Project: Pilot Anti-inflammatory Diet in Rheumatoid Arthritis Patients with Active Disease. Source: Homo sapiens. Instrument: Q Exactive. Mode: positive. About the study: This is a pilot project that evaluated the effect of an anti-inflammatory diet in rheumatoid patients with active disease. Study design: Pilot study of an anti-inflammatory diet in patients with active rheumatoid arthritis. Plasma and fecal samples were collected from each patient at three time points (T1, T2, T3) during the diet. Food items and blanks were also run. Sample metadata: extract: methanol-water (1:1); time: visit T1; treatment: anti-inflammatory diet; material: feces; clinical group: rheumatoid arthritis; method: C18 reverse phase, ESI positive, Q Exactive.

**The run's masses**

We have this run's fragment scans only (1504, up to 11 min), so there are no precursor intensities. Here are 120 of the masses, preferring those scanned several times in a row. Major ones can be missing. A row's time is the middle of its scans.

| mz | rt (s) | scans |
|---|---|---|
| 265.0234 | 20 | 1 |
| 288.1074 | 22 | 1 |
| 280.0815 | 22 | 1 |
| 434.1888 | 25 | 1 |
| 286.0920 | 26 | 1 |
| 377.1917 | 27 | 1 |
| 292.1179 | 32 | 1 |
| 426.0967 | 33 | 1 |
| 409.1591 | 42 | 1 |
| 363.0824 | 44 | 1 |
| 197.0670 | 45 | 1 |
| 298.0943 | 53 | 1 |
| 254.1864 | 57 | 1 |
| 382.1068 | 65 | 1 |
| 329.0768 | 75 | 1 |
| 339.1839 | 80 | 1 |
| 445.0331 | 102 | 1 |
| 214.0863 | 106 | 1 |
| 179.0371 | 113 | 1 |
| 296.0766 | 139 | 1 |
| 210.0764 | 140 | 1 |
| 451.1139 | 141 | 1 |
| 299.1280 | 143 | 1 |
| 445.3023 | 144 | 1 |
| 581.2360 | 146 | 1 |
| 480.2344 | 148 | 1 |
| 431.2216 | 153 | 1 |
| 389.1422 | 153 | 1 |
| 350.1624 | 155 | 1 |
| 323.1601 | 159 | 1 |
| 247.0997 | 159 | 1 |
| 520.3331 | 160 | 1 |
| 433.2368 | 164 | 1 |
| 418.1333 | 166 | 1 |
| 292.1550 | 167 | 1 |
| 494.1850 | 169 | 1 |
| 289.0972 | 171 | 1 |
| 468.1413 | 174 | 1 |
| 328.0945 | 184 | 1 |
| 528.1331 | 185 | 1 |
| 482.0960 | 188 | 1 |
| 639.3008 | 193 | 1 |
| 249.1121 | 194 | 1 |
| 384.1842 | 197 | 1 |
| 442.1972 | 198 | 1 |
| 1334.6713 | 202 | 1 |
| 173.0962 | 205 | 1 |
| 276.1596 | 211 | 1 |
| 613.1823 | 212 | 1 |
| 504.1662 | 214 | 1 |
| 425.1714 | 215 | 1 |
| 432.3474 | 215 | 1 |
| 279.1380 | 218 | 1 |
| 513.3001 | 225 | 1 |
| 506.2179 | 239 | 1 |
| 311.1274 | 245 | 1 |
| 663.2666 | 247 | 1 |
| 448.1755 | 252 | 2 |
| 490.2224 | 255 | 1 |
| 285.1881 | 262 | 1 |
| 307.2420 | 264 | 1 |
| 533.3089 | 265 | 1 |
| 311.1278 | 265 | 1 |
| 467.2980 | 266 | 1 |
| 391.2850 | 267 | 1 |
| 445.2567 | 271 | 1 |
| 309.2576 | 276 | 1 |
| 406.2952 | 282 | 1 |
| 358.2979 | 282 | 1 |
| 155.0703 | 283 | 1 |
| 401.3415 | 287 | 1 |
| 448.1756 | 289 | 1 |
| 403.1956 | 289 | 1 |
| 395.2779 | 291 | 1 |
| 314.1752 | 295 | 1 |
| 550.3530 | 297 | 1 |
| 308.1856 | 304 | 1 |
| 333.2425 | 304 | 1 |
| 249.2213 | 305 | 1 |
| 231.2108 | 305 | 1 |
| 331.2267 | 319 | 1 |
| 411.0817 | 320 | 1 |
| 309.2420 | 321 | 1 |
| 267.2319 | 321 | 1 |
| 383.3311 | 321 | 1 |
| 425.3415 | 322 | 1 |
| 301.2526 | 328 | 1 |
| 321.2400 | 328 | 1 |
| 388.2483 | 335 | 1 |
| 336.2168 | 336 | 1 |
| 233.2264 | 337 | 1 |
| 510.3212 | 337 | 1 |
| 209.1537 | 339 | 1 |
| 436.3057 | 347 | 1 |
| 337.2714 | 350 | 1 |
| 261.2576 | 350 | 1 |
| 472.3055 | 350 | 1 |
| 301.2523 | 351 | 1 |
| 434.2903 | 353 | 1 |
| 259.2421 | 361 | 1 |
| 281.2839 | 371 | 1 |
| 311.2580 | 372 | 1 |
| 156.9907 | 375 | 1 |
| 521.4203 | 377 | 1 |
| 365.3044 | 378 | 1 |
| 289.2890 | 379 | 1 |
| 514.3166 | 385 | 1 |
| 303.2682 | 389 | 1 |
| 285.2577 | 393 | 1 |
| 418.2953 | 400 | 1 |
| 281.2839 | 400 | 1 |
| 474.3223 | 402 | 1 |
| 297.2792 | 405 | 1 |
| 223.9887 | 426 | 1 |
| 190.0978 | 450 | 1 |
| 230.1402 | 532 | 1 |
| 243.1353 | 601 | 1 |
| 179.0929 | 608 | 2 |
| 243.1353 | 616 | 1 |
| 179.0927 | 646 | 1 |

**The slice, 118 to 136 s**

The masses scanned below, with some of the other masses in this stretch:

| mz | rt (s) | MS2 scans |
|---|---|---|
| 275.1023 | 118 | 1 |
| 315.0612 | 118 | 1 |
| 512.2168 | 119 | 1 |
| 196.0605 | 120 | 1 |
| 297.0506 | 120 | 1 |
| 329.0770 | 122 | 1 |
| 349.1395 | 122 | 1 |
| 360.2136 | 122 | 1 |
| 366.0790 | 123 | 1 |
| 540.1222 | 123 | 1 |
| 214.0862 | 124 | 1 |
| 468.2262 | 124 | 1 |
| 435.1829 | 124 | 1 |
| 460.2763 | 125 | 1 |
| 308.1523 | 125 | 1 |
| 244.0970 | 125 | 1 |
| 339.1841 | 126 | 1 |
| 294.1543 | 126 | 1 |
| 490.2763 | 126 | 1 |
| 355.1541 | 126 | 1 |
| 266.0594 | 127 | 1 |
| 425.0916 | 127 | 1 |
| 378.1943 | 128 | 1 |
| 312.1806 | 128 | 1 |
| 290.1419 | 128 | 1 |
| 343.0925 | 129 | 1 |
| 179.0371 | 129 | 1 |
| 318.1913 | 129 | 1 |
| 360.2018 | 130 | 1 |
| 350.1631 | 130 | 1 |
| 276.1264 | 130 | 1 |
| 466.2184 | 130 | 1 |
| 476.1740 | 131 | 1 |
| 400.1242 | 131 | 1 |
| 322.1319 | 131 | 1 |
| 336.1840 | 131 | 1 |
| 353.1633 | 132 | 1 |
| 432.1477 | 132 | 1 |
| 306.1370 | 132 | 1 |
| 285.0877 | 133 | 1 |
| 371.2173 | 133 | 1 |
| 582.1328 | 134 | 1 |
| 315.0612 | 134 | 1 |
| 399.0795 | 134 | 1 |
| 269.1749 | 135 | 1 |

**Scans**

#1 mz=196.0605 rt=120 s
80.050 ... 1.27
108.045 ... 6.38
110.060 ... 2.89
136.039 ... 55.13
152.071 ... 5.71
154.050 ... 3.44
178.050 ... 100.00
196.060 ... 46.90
C9H10NO4+; most likely C9H9NO4 as [M+H]+. No structure assigned.
Peak formulas, by exact mass:
196.060 C9H10NO4+ (precursor)
178.050 C9H8NO3+ loss of H2O
152.071 C8H10NO2+ loss of CO2
136.039 C7H6NO2+ loss of C2H4O2
108.045 C6H6NO+ loss of C3H4O3

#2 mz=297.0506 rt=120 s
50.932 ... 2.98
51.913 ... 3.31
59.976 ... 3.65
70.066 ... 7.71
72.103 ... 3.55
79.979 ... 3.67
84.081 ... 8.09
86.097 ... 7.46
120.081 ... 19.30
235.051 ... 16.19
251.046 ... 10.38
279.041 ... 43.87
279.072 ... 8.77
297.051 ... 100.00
Ion formula C15H9N2O5+; adduct and structure open. This ion alone may not settle the call.

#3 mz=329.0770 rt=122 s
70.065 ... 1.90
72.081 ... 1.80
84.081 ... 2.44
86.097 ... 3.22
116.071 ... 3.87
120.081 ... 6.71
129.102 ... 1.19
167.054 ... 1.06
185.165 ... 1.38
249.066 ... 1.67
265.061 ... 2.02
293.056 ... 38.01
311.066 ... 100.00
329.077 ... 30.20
C16H13N2O6+; most likely C16H12N2O6 as [M+H]+. No structure assigned.
Peak formulas, by exact mass:
329.077 C16H13N2O6+ (precursor)
311.066 C16H11N2O5+ loss of H2O
293.056 C16H9N2O4+ loss of 2 H2O
Ranked candidates for C16H12N2O6 [M+H]+:
Actinocin, Cc1c2oc3c(C)ccc(C(=O)O)c3nc-2c(C(=O)O)c(N)c1=O (21%)
O=C(O)c1cc(N=CC=Nc2ccc(O)c(C(=O)O)c2)ccc1O (11%)
O=C(O)c1cccc(N=CC=Nc2cccc(C(=O)O)c2O)c1O (7%)
O=C(O)c1cc(C=NN=Cc2ccc(O)c(C(=O)O)c2)ccc1O (6%)
none of these (55%)

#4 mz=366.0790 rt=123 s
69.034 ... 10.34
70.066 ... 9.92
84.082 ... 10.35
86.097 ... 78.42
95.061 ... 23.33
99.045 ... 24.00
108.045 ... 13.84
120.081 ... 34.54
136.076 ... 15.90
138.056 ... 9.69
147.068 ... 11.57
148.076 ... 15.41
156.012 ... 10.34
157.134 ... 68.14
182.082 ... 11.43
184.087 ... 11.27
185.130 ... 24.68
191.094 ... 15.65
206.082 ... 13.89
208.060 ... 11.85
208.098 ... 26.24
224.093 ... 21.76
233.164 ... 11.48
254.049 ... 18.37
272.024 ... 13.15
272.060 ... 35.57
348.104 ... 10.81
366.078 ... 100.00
By mass alone: 157.134 C8H17N2O+, 136.076 C8H10NO+, 120.081 C8H10N+, 108.045 C6H6NO+, 95.061 C5H7N2+, 86.097 C5H12N+. Often a marker: 136.076 (tyrosine immonium), 120.081 (phenylalanine immonium), 86.097 (leucine or isoleucine immonium); isomers are possible. Tentative formulas, best first: C12H20N3O6S2+ 0.17.

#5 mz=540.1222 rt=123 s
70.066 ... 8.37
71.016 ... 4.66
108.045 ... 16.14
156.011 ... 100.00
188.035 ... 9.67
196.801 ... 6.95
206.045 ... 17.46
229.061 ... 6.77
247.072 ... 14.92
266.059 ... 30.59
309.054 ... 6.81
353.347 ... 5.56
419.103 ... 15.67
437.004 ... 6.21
C21H26N5O8S2+; most likely C21H25N5O8S2 as [M+H]+. No structure assigned.
Peak formulas, by exact mass:
419.103 C18H19N4O6S+
206.045 C10H8NO4+
156.011 C6H6NO2S+
108.045 C6H6NO+
70.066 C4H8N+

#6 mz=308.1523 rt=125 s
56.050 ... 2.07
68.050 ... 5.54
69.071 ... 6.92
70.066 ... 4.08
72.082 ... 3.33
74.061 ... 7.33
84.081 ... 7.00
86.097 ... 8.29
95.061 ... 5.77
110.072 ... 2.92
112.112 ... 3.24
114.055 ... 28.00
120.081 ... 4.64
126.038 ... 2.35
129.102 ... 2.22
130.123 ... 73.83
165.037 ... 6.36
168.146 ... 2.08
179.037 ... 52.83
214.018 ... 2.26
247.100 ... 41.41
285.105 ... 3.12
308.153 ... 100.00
Best structure, with high confidence: Cletoquine, CC(CCCNCCO)Nc1ccnc2cc(Cl)ccc12 (C16H22ClN3O, [M+H]+). Class: Quinolines and derivatives.
Peak formulas, by exact mass:
308.153 C16H23ClN3O+ (precursor)
247.100 C14H16ClN2+ (*CCCC(C)Nc1ccnc2cc(Cl)ccc12)
179.037 C9H8ClN2+ (*Nc1ccnc2cc(Cl)ccc12)
130.123 C7H16NO+ (*C(C)CCCNCCO)
120.081 C8H10N+
112.112 C7H14N+
95.061 C5H7N2+
86.097 C5H12N+
84.081 C5H10N+
74.061 C3H8NO+
72.082 C4H10N+
70.066 C4H8N+
69.071 C5H9+
68.050 C4H6N+
Ranked candidates for C16H22ClN3O [M+H]+:
Cletoquine, CC(CCCNCCO)Nc1ccnc2cc(Cl)ccc12 (95%)
none of these (5%)

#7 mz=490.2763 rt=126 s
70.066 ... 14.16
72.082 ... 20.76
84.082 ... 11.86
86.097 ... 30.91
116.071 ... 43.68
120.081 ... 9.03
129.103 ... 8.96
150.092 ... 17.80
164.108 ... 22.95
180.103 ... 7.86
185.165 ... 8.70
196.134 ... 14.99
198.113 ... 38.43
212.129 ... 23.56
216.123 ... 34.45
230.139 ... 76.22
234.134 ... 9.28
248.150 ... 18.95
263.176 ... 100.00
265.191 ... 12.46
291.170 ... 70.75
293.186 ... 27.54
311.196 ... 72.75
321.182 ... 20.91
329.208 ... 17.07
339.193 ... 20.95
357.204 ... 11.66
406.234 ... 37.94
C22H40N3O9+; most likely C22H39N3O9 as [M+H]+. No structure assigned. Class: Carboxylic acids and derivatives.
Peak formulas, by exact mass:
406.234 C21H32N3O5+
339.193 C17H27N2O5+
329.208 C16H29N2O5+
311.196 C16H27N2O4+
293.186 C16H25N2O3+
265.191 C15H25N2O2+
263.176 C15H23N2O2+
248.150 C11H22NO5+
234.134 C10H20NO5+
230.139 C11H20NO4+
216.123 C10H18NO4+
212.129 C11H18NO3+
198.113 C10H16NO3+
196.134 C11H18NO2+
185.165 C10H21N2O+
164.108 C10H14NO+
150.092 C9H12NO+
129.103 C6H13N2O+
120.081 C8H10N+
116.071 C5H10NO2+
86.097 C5H12N+
84.082 C5H10N+
72.082 C4H10N+
70.066 C4H8N+

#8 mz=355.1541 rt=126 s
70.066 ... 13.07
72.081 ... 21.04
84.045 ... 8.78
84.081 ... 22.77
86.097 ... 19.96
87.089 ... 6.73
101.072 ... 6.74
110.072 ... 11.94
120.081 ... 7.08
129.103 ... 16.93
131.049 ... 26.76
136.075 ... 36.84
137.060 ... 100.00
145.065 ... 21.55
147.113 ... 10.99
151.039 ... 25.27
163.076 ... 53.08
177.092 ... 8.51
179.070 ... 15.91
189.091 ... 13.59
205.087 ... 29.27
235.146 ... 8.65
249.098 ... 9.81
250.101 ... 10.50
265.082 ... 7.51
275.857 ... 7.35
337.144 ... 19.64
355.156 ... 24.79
Neutral losses: H2O to 337.144. By mass alone: 147.113 C6H15N2O2+, 129.103 C6H13N2O+, 120.081 C8H10N+, 110.072 C5H8N3+, 84.081 C5H10N+, 84.045 C4H6NO+. Often a marker: 84.081 (lysine or pipecolate immonium); isomers are possible.

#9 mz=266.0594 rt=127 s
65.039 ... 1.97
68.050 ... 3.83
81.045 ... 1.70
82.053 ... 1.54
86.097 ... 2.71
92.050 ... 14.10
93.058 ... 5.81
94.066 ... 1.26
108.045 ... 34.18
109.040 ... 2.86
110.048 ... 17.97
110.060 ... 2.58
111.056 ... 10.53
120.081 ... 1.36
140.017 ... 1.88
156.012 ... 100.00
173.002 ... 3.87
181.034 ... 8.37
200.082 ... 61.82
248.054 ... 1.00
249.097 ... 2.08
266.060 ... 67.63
Ion formula C11H12N3O3S+; adduct and structure open. Class: Benzene and substituted derivatives.
Peak formulas, by exact mass:
266.060 C11H12N3O3S+ (precursor)
200.082 C11H10N3O+ loss of H2O2S
156.012 C6H6NO2S+
111.056 C5H7N2O+
110.048 C5H6N2O+•
108.045 C6H6NO+
92.050 C6H6N+

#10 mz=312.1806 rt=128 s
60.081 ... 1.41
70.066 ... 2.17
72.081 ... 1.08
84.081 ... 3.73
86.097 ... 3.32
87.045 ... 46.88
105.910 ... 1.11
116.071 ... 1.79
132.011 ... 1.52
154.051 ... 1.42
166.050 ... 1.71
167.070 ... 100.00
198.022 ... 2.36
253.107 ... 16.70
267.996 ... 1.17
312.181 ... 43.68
Best ion formula, uncertain: C16H26NO5+.
Peak formulas, by exact mass:
312.181 C16H26NO5+ (precursor)
253.107 C13H17O5+ loss of C3H9N
167.070 C9H11O3+
87.045 C4H7O2+

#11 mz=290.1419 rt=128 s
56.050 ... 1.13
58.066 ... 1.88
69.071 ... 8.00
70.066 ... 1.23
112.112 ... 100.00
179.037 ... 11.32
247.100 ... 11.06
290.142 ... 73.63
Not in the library, but it fragments like Cletoquine (CC(CCCNCCO)Nc1ccnc2cc(Cl)ccc12) offset by -18.0106 = -H2O. Ion formula C16H21ClN3+. Treat the relationship as a lead only.
Peak formulas, by exact mass:
290.142 C16H21ClN3+ (precursor)
247.100 C14H16ClN2+ loss of C2H5N
179.037 C9H8ClN2+
112.112 C7H14N+
70.066 C4H8N+
69.071 C5H9+
58.066 C3H8N+
56.050 C3H6N+

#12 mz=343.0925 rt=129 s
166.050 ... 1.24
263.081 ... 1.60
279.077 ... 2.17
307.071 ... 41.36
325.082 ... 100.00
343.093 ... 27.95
C17H15N2O6+; most likely C17H14N2O6 as [M+H]+. No structure assigned.
Peak formulas, by exact mass:
343.093 C17H15N2O6+ (precursor)
325.082 C17H13N2O5+ loss of H2O
307.071 C17H11N2O4+ loss of 2 H2O

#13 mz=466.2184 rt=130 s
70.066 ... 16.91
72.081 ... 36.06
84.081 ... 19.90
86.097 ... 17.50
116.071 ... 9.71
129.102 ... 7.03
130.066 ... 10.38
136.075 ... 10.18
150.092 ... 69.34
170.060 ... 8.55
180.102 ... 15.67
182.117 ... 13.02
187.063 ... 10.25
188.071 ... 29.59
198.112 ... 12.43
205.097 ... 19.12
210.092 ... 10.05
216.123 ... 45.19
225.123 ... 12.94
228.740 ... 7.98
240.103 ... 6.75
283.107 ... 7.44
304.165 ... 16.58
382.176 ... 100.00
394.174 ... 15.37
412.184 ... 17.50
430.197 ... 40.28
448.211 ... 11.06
C22H32N3O8+; most likely C22H31N3O8 as [M+H]+. No structure assigned. Class: Carboxylic acids and derivatives.
Peak formulas, by exact mass:
430.197 C22H28N3O6+ loss of 2 H2O
412.184 C19H28N2O8+•
394.174 C19H26N2O7+•
382.176 C21H24N3O4+
240.103 C15H14NO2+
225.123 C11H17N2O3+
216.123 C10H18NO4+
210.092 C14H12NO+
205.097 C11H13N2O2+
198.112 C10H16NO3+
188.071 C11H10NO2+
187.063 C11H9NO2+•
182.117 C10H16NO2+
180.102 C10H14NO2+
170.060 C11H8NO+
150.092 C9H12NO+
136.075 C8H10NO+
130.066 C9H8N+
129.102 C6H13N2O+
116.071 C5H10NO2+
86.097 C5H12N+
84.081 C5H10N+
72.081 C4H10N+
70.066 C4H8N+
Ranked candidates for C22H31N3O8 [M+H]+:
CC(C)C(NCC(=O)C(O)C(O)C(O)CO)C(=O)NC(Cc1c[nH]c2ccccc12)C(=O)O (in silico) (8%)
CC(C)C(NCC1(O)OC(CO)C(O)C1O)C(=O)NC(Cc1c[nH]c2ccccc12)C(=O)O (in silico) (5%)
none of these (87%)

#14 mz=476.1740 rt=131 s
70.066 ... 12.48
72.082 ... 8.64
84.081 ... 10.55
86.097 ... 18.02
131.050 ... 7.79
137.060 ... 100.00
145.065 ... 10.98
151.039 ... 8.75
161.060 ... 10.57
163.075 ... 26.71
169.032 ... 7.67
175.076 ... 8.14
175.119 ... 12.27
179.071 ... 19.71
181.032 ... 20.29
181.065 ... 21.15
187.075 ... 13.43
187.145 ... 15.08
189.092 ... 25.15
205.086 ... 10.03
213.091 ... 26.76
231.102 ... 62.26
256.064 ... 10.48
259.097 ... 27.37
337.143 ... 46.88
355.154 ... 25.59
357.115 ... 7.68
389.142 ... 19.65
By mass alone: 137.060 C8H9O2+, 84.081 C5H10N+. Tentative formulas, best first: C24H30NO7S+ 0.37.

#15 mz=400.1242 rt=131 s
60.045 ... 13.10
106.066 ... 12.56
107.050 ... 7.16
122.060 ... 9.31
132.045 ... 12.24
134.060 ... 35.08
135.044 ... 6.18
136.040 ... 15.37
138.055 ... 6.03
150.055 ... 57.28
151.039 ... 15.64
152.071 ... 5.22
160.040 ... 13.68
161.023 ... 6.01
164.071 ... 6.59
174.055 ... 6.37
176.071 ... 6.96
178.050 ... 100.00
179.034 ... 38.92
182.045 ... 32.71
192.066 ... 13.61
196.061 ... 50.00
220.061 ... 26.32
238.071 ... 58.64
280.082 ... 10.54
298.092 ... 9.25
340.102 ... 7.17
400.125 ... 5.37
Ion formula C17H22NO10+; adduct and structure open.
Peak formulas, by exact mass:
400.125 C17H22NO10+ (precursor)
298.092 C13H16NO7+
280.082 C13H14NO6+
238.071 C11H12NO5+
220.061 C11H10NO4+
196.061 C9H10NO4+
192.066 C10H10NO3+
182.045 C8H8NO4+
179.034 C9H7O4+
178.050 C9H8NO3+
176.071 C10H10NO2+
174.055 C10H8NO2+
164.071 C9H10NO2+
161.023 C9H5O3+
160.040 C9H6NO2+
152.071 C8H10NO2+
151.039 C8H7O3+
150.055 C8H8NO2+
138.055 C7H8NO2+
136.040 C7H6NO2+
135.044 C8H7O2+
134.060 C8H8NO+
132.045 C8H6NO+
122.060 C7H8NO+
107.050 C7H7O+
106.066 C7H8N+
60.045 C2H6NO+

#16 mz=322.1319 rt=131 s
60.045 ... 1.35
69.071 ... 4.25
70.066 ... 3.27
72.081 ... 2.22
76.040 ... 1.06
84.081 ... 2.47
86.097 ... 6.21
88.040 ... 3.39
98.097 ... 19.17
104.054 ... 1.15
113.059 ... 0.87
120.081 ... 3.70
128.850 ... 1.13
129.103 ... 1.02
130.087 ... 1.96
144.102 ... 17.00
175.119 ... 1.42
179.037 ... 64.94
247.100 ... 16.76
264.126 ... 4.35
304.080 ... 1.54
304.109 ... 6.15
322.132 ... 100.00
C16H21ClN3O2+; most likely C16H20ClN3O2 as [M+H]+. No structure assigned. Class: Quinolines and derivatives.
Peak formulas, by exact mass:
322.132 C16H21ClN3O2+ (precursor)
264.126 C14H19ClN3+ loss of C2H2O2
247.100 C14H16ClN2+ loss of C2H5NO2
179.037 C9H8ClN2+
144.102 C7H14NO2+
120.081 C8H10N+
98.097 C6H12N+
88.040 C3H6NO2+
86.097 C5H12N+
70.066 C4H8N+
69.071 C5H9+
Ranked candidates for C16H20ClN3O2 [M+H]+:
CC(CCCNC(=O)CO)Nc1ccnc2cc(Cl)ccc12 (15%)
CC(CCCNCC(=O)O)Nc1ccnc2cc(Cl)ccc12 (in silico) (13%)
none of these (72%)

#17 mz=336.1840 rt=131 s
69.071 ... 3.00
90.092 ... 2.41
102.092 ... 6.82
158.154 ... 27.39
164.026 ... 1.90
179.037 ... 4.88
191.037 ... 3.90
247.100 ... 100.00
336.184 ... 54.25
Neutral formula C18H26ClN3O ([M+H]+); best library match Hydroxychloroquine, SMILES CCN(CCO)CCCC(C)Nc1ccnc2cc(Cl)ccc12. Class: Quinolines and derivatives.
Peak formulas, by exact mass:
336.184 C18H27ClN3O+ (precursor)
247.100 C14H16ClN2+ (*CCCC(C)Nc1ccnc2cc(Cl)ccc12)
191.037 C10H8ClN2+
179.037 C9H8ClN2+ (*Nc1ccnc2cc(Cl)ccc12)
164.026 C9H7ClN+ (*c1ccnc2cc(Cl)ccc12)
158.154 C9H20NO+ (*C(C)CCCN(CC)CCO)
102.092 C5H12NO+ (*CN(CC)CCO)
90.092 C4H12NO+ (*N(CC)CCO)
69.071 C5H9+

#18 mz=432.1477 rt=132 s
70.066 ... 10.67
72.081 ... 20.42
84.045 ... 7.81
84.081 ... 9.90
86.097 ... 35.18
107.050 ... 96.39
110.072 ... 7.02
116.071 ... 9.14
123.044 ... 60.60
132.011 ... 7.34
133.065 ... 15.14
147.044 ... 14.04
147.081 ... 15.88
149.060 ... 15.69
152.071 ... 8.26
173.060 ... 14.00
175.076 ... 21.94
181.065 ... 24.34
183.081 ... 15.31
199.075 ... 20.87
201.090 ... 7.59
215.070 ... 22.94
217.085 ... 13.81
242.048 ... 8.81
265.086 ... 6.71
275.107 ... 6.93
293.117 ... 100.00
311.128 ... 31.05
Tentative formulas, best first: C22H26NO6S+ 0.80. Top candidate: [M+H]+ of C22H25NO6S. If C22H26NO6S+: fragments: 311.128 C19H19O4+, 293.117 C19H17O3+, 275.107 C19H15O2+, 265.086 C17H13O3+, 242.048 C10H12NO4S+, 215.070 C13H11O3+, 199.075 C13H11O2+, 183.081 C13H11O+, 181.065 C13H9O+, 175.076 C11H11O2+, 173.060 C11H9O2+, 152.071 C8H10NO2+, 149.060 C9H9O2+, 147.081 C10H11O+, 147.044 C9H7O2+, 133.065 C9H9O+, 132.011 C4H6NO2S+, 123.044 C7H7O2+, 116.071 C5H10NO2+, 107.050 C7H7O+, 86.097 C5H12N+, 84.081 C5H10N+, 84.045 C4H6NO+, 72.081 C4H10N+, 70.066 C4H8N+.

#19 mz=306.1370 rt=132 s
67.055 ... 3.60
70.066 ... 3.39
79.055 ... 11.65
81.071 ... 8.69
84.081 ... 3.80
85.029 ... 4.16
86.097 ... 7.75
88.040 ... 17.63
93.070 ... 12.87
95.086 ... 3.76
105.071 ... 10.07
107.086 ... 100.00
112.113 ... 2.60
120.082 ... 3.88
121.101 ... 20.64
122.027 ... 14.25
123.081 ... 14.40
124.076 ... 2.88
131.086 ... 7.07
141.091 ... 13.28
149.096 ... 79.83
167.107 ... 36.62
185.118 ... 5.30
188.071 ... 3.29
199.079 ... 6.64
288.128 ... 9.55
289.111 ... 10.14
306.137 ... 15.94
C13H24NO5S+; most likely C13H23NO5S as [M+H]+. No structure assigned. Class: Carboxylic acids and derivatives.
Peak formulas, by exact mass:
306.137 C13H24NO5S+ (precursor)
289.111 C13H21O5S+ loss of NH3
288.128 C13H22NO4S+ loss of H2O
199.079 C10H15O2S+
185.118 C10H17O3+
167.107 C10H15O2+
149.096 C10H13O+
141.091 C8H13O2+
131.086 C10H11+
123.081 C8H11O+
122.027 C3H8NO2S+
121.101 C9H13+
107.086 C8H11+
105.071 C8H9+
93.070 C7H9+
88.040 C3H6NO2+
86.097 C5H12N+
85.029 C4H5O2+
81.071 C6H9+
79.055 C6H7+

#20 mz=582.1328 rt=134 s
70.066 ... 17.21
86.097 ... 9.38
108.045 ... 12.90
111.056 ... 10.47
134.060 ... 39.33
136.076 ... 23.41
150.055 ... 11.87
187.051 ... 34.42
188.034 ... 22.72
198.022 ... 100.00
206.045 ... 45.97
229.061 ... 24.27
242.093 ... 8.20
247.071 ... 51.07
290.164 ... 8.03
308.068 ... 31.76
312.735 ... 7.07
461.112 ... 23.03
By mass alone: 136.076 C8H10NO+, 111.056 C5H7N2O+, 108.045 C6H6NO+, 86.097 C5H12N+. Often a marker: 136.076 (tyrosine immonium); isomers are possible.

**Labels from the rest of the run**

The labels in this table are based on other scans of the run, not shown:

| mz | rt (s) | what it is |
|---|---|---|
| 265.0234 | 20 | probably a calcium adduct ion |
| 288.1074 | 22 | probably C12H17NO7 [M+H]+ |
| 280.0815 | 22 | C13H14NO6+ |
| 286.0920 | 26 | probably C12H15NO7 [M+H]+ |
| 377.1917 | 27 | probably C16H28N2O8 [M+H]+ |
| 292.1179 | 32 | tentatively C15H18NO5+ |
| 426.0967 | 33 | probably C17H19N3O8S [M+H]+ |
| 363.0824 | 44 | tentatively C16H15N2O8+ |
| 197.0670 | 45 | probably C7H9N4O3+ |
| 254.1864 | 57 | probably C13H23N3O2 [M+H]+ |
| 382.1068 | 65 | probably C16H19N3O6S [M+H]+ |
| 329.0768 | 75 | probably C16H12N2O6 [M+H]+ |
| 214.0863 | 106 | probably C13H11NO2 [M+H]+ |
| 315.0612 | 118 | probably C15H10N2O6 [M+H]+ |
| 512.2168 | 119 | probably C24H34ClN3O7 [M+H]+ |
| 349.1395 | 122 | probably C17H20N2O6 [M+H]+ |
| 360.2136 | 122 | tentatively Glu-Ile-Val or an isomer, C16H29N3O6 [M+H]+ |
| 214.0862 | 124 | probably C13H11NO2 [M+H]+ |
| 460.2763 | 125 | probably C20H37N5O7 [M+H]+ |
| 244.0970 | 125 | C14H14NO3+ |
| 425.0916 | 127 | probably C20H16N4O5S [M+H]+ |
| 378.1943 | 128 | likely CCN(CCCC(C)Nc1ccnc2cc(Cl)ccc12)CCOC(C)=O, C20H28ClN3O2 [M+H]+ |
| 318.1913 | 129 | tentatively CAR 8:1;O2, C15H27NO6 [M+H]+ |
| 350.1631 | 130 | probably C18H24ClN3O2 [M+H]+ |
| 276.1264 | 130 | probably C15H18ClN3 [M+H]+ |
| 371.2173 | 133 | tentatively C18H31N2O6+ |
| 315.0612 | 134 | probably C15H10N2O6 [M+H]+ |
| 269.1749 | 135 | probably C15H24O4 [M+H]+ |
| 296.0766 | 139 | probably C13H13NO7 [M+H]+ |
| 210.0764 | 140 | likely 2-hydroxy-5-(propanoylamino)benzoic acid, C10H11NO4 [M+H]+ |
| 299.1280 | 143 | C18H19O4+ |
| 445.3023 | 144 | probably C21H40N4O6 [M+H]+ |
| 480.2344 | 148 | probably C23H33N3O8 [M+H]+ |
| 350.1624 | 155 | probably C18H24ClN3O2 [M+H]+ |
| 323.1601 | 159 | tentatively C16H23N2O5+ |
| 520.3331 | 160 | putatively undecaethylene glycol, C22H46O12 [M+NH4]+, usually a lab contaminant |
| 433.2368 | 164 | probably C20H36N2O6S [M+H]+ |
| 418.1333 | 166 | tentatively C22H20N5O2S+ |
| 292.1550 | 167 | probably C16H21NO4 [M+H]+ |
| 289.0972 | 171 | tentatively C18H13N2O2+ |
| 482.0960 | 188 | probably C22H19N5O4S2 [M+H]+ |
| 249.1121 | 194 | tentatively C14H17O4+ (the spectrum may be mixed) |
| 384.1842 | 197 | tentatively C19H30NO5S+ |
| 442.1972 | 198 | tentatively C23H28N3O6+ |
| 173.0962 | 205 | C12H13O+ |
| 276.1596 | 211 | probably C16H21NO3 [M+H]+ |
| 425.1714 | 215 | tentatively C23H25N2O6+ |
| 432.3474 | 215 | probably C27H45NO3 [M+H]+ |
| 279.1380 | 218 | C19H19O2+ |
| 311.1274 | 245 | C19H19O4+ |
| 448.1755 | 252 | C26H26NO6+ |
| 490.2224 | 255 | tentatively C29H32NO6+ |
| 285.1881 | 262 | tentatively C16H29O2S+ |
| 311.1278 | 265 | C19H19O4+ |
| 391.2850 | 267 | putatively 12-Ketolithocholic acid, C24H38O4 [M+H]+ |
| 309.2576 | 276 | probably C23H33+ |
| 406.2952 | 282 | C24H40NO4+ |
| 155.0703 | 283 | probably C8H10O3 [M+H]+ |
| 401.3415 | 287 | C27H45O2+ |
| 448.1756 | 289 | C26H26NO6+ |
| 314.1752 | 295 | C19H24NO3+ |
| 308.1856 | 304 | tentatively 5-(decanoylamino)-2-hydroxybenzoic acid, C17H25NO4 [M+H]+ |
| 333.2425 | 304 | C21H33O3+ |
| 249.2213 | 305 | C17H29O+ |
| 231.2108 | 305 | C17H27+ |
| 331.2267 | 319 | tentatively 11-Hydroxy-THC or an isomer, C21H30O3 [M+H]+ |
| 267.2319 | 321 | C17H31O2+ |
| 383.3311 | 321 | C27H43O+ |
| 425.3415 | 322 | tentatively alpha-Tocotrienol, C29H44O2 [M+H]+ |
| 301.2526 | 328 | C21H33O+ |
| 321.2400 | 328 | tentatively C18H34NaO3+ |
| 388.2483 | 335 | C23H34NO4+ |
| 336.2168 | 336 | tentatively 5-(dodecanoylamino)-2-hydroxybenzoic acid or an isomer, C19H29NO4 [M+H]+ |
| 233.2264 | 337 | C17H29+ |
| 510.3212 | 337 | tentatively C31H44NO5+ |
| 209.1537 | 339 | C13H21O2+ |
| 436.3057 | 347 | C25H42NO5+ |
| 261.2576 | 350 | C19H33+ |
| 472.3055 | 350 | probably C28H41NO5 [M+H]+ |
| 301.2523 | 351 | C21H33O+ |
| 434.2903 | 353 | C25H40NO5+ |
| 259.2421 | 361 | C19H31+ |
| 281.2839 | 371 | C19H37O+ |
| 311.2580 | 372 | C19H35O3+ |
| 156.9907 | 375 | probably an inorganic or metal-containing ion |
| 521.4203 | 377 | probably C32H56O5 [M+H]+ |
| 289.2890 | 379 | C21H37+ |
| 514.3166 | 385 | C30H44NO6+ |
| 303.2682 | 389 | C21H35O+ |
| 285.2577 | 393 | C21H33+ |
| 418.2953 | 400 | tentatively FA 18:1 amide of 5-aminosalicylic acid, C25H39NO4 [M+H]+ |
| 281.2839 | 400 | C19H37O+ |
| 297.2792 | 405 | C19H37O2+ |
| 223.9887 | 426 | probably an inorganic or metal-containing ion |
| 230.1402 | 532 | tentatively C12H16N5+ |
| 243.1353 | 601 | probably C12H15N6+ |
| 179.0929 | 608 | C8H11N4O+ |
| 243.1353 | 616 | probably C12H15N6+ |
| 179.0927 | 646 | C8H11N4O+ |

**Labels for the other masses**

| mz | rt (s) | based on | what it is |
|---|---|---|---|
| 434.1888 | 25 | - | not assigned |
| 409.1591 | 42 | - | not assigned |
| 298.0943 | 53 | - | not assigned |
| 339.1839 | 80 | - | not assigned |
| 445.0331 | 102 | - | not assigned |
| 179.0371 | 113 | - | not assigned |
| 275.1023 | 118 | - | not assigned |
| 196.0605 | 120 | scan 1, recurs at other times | probably C9H9NO4 [M+H]+ (perhaps background, or a peak's tail) |
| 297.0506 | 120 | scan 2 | probably C15H9N2O5+ |
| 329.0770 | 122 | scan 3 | probably C16H12N2O6 [M+H]+ |
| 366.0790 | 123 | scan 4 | not assigned |
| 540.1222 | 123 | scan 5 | probably C21H25N5O8S2 [M+H]+ |
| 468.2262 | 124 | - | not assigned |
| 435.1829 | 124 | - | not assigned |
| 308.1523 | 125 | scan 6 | Cletoquine, C16H22ClN3O [M+H]+ |
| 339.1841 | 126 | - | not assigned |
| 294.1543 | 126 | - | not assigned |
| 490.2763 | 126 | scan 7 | probably C22H39N3O9 [M+H]+ |
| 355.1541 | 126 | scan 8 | not assigned |
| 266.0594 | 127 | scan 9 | C11H12N3O3S+ |
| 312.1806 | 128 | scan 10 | tentatively C16H26NO5+ |
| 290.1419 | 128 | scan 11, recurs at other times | C16H21ClN3+ (perhaps background, or a peak's tail) |
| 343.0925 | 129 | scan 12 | probably C17H14N2O6 [M+H]+ |
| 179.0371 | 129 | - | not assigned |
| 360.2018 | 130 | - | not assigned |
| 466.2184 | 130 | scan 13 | probably C22H31N3O8 [M+H]+ |
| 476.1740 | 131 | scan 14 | not assigned |
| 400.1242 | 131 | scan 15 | C17H22NO10+ |
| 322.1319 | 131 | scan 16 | probably C16H20ClN3O2 [M+H]+ |
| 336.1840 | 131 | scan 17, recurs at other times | putatively Hydroxychloroquine, C18H26ClN3O [M+H]+ (perhaps background, or a peak's tail) |
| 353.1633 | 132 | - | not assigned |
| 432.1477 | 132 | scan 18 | not assigned |
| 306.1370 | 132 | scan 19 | probably C13H23NO5S [M+H]+ |
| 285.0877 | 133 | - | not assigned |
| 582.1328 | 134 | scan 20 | not assigned |
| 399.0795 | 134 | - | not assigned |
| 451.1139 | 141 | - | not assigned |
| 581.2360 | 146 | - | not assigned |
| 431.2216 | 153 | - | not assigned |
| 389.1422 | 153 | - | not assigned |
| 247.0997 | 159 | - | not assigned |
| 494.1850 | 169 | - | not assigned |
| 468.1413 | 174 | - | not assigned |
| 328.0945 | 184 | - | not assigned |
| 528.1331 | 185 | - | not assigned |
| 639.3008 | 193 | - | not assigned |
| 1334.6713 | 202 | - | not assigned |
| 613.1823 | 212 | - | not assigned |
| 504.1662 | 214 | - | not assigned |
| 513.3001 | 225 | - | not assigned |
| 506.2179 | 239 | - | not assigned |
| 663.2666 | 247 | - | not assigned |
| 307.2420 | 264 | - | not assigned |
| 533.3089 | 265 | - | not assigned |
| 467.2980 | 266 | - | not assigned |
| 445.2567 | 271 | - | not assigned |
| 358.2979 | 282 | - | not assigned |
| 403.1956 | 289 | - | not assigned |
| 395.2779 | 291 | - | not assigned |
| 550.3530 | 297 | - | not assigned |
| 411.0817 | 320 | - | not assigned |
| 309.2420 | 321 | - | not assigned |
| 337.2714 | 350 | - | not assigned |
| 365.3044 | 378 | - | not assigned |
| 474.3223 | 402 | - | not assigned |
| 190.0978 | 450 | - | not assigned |